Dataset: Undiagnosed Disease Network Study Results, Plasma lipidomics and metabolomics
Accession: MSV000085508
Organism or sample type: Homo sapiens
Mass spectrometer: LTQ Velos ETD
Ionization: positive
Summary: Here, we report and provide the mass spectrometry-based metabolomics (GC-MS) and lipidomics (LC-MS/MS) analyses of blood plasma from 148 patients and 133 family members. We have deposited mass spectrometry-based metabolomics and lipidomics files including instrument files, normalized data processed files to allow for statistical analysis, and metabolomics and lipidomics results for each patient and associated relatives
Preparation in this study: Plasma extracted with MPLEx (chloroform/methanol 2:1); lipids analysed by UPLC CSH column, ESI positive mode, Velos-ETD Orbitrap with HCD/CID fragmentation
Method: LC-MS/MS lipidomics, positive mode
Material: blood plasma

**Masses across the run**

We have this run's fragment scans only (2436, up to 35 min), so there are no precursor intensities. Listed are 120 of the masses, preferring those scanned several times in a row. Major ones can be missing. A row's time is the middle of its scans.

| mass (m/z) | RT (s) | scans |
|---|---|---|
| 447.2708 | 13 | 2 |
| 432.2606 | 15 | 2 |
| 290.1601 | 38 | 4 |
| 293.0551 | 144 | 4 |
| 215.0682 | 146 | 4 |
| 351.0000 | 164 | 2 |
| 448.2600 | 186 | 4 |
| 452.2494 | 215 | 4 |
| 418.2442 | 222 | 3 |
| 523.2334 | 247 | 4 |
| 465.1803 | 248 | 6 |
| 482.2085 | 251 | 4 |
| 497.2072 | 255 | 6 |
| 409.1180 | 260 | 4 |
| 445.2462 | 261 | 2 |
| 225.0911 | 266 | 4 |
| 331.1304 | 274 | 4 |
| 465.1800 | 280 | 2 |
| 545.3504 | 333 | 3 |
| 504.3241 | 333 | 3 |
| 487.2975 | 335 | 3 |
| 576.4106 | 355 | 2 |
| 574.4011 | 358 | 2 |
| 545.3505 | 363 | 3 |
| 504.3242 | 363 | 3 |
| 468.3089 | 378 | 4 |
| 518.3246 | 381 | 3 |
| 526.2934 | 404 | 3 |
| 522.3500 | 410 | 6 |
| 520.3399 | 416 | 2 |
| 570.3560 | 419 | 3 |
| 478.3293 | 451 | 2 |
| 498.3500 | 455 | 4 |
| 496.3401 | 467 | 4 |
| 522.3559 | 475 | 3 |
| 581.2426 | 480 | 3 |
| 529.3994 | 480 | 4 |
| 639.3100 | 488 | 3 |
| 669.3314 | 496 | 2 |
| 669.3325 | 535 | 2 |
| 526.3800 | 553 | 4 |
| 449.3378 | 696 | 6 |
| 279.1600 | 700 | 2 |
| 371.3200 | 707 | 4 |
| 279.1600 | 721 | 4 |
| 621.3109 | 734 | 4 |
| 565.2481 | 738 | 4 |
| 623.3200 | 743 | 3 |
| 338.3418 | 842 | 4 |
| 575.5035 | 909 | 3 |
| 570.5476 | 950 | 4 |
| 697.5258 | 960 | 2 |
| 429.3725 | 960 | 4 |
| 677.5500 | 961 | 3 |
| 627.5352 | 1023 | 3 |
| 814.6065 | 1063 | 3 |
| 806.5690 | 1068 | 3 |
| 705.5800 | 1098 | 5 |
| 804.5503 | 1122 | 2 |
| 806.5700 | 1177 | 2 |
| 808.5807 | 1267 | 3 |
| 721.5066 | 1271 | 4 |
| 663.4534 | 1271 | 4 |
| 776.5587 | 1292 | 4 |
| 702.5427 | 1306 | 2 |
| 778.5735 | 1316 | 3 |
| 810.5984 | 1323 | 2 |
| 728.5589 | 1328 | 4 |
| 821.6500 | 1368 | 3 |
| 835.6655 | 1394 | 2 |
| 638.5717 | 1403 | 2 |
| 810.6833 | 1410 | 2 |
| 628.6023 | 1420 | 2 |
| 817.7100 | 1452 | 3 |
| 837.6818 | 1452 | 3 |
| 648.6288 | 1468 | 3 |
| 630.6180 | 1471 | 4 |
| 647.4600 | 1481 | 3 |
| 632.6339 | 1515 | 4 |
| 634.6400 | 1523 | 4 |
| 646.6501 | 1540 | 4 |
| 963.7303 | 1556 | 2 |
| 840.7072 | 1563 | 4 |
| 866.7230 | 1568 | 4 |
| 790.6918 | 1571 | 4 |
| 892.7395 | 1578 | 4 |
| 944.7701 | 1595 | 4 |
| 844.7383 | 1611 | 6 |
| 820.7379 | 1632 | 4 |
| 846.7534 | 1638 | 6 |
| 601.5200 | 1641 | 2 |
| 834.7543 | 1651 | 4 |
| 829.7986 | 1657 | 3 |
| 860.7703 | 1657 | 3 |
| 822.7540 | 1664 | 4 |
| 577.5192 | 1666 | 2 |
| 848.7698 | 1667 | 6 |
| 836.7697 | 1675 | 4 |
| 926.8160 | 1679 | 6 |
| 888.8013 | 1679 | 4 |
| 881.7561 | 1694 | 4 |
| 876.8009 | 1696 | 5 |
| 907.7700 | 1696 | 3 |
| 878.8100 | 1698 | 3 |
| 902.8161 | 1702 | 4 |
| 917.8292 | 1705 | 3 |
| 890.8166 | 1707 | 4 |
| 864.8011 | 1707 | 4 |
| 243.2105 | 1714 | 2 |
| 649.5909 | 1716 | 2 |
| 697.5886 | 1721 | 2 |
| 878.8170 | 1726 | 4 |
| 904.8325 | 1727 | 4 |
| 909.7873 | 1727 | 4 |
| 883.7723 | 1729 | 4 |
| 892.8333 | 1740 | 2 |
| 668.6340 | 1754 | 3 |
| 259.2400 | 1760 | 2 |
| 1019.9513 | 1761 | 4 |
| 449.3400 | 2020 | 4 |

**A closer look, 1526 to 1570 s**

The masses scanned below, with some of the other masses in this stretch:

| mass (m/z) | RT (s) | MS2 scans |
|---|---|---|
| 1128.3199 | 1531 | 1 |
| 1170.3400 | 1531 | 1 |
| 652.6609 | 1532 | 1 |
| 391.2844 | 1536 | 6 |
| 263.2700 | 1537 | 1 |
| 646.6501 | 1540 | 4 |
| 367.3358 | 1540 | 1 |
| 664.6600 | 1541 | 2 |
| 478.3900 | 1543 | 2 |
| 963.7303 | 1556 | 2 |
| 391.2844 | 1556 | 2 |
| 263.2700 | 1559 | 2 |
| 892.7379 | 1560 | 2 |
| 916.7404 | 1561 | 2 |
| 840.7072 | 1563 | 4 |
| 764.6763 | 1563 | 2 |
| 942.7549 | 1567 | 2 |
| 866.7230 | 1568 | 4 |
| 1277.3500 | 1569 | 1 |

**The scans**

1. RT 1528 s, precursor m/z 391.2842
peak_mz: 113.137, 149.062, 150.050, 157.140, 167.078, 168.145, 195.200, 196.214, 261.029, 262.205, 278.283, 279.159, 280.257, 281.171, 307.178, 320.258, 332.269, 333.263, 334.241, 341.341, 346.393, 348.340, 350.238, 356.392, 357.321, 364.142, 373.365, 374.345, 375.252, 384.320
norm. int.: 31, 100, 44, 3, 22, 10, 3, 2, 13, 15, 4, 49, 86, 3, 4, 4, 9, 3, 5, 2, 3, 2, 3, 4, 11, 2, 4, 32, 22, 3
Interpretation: Best ion formula, uncertain: C24H39O4+. Much of the strong signal is not assigned to this ion.

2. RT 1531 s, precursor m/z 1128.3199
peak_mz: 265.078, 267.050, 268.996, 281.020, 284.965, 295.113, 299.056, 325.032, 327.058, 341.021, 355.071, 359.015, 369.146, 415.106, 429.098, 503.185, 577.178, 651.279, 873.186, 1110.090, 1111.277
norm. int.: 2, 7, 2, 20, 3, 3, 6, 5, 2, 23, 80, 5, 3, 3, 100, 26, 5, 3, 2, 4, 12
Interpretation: Reads as siloxane background ion. A better scan would help confirm this.

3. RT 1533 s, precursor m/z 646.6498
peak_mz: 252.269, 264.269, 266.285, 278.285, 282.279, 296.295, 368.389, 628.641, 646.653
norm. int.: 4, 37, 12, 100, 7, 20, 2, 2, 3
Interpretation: Fragments are those of a ceramide. Mass fits Cer 43:1;O2, C43H85NO3, as [M+H-H2O]+. Only the total of carbons and double bonds is known.
Annotated peaks:
  252.269 = C17H34N+
  264.269 = C18H34N+
  266.285 = C18H36N+
  278.285 = C19H36N+
  282.279 = C18H36NO+
  296.295 = C19H38NO+
  646.653 = precursor

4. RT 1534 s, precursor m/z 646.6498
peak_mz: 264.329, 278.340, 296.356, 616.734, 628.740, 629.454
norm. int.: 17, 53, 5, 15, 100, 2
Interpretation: Reads as inorganic or metal-containing ion. A better scan would help confirm this.

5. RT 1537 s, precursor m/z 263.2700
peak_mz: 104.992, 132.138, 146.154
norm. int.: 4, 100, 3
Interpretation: Best ion formula, uncertain: C14H35N2O2+.
Annotated peaks:
  132.138 = C7H18NO+

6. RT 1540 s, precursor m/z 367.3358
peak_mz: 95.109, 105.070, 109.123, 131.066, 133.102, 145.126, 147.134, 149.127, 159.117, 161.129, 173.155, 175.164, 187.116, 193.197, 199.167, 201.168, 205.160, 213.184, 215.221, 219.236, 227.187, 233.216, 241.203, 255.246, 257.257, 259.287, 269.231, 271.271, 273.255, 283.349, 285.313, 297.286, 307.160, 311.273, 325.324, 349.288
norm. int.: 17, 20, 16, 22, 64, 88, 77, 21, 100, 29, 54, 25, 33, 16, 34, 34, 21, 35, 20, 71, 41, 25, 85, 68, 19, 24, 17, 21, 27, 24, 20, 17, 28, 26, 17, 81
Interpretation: [M+H-2H2O]+ of C27H46O2; a weak lead is cholest-5-ene-3beta,24-diol, CC(C)C(O)CCC(C)C1CCC2C3CC=C4CC(O)CCC4(C)C3CCC12C or something close to it.

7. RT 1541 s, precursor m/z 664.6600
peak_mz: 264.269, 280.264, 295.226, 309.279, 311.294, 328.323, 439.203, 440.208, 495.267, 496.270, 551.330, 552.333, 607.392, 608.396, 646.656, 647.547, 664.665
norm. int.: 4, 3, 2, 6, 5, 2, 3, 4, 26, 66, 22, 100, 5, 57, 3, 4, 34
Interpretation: Best ion formula, uncertain: C43H86NO3+. Much of the strong signal is not assigned to this ion.

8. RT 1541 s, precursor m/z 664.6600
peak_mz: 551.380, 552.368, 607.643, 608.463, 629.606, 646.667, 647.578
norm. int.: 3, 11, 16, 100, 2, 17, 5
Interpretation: Best ion formula, uncertain: C43H86NO3+. A better scan would help confirm this. Much of the strong signal is not assigned to this ion.

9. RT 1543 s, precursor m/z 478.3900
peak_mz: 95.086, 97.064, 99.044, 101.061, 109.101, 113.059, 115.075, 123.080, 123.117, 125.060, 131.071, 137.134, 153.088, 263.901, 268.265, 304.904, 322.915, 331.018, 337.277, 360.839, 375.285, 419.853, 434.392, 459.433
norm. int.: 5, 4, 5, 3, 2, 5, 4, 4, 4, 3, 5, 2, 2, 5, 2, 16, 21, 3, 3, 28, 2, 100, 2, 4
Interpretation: Best ion formula, uncertain: C29H52NO4+. A better scan would help confirm this.

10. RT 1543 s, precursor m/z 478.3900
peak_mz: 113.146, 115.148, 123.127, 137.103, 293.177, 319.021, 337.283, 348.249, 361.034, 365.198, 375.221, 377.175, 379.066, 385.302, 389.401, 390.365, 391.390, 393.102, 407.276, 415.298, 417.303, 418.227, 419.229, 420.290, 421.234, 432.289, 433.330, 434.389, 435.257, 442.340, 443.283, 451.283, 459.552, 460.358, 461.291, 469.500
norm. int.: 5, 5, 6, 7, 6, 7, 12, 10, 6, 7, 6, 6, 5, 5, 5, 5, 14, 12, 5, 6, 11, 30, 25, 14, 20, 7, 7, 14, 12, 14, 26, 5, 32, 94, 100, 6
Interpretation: Best ion formula, uncertain: C29H52NO4+. A better scan would help confirm this.

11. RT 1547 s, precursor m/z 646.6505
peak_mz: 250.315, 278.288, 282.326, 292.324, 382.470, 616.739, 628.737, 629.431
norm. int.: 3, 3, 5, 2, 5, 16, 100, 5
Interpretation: Best ion formula, uncertain: C43H84NO2+. Much of the strong signal is not assigned to this ion.

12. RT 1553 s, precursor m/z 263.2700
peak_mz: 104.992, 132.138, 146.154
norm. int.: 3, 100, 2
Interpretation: Best ion formula, uncertain: C14H35N2O2+.
Annotated peaks:
  132.138 = C7H18NO+

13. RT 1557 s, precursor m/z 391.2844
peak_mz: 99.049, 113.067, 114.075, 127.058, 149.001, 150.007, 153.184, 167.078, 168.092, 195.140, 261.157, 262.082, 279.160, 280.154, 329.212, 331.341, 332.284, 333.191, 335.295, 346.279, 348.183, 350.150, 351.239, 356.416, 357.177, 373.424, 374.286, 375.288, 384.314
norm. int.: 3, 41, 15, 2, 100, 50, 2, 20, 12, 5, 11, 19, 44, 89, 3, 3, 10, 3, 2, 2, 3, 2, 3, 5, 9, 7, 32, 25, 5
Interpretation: Best ion formula, uncertain: C24H39O4+. Much of the strong signal is not assigned to this ion.

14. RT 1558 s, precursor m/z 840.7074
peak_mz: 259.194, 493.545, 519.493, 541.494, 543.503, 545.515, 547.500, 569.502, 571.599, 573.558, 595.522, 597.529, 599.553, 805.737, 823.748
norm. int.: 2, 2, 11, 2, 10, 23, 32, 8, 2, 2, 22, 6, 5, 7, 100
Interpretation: Composition C53H94NO6+; not identified further. A better scan would help confirm this.

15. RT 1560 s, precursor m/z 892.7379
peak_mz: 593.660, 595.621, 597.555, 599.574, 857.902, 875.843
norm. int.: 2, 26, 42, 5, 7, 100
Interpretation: Best ion formula, uncertain: C57H98NO6+. Much of the strong signal is not assigned to this ion.

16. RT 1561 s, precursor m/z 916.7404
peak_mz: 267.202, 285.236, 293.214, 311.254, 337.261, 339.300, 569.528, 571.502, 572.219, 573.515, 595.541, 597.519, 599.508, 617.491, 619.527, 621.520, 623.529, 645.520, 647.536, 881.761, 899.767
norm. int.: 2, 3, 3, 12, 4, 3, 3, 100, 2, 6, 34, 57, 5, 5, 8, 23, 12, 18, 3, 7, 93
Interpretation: Best ion formula, uncertain: C59H98NO6+. Much of the strong signal is not assigned to this ion.

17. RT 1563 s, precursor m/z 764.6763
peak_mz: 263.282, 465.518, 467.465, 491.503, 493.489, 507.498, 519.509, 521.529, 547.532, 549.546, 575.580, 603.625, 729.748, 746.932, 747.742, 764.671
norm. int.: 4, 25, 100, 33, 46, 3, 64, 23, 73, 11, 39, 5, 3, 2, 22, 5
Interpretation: Composition C47H90NO6+; not identified further. A better scan would help confirm this.

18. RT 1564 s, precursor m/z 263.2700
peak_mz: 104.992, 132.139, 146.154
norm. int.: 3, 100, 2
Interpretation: Best ion formula, uncertain: C14H35N2O2+.
Annotated peaks:
  132.139 = C7H18NO+

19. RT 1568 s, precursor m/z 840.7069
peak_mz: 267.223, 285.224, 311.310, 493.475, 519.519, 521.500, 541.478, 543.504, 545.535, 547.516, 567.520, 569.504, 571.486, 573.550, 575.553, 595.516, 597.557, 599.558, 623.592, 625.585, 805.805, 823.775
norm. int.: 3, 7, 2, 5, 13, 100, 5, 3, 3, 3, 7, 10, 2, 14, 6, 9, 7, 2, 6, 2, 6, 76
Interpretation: Best ion formula, uncertain: C53H94NO6+.

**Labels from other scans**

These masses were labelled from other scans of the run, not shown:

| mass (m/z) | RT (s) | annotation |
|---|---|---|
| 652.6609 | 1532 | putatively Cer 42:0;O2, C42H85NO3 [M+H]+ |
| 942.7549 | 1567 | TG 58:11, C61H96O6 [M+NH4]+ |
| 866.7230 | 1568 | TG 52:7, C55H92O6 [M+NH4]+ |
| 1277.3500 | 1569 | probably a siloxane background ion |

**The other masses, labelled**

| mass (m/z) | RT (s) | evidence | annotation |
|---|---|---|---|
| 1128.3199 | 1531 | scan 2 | probably a siloxane background ion |
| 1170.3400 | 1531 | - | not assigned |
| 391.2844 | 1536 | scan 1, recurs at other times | tentatively C24H39O4+ (the spectrum may be mixed) (perhaps background, or a peak's tail) |
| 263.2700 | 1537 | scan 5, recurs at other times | tentatively C14H35N2O2+ (perhaps background, or a peak's tail) |
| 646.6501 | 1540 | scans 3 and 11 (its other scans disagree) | Cer 43:1;O2, C43H85NO3 [M+H-H2O]+ |
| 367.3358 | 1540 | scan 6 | tentatively cholest-5-ene-3beta,24-diol or an isomer, C27H46O2 [M+H-2H2O]+ |
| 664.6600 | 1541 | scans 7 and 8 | tentatively C43H86NO3+ (the spectrum may be mixed) |
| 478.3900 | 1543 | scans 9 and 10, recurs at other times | tentatively C29H52NO4+ (perhaps background, or a peak's tail) |
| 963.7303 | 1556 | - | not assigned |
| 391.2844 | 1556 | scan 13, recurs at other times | tentatively C24H39O4+ (the spectrum may be mixed) (perhaps background, or a peak's tail) |
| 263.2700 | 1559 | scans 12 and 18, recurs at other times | tentatively C14H35N2O2+ (perhaps background, or a peak's tail) |
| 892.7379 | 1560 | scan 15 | tentatively C57H98NO6+ (the spectrum may be mixed) |
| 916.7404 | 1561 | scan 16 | tentatively C59H98NO6+ (the spectrum may be mixed) |
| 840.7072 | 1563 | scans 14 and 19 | probably C53H94NO6+ |
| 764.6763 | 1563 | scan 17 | probably C47H90NO6+ |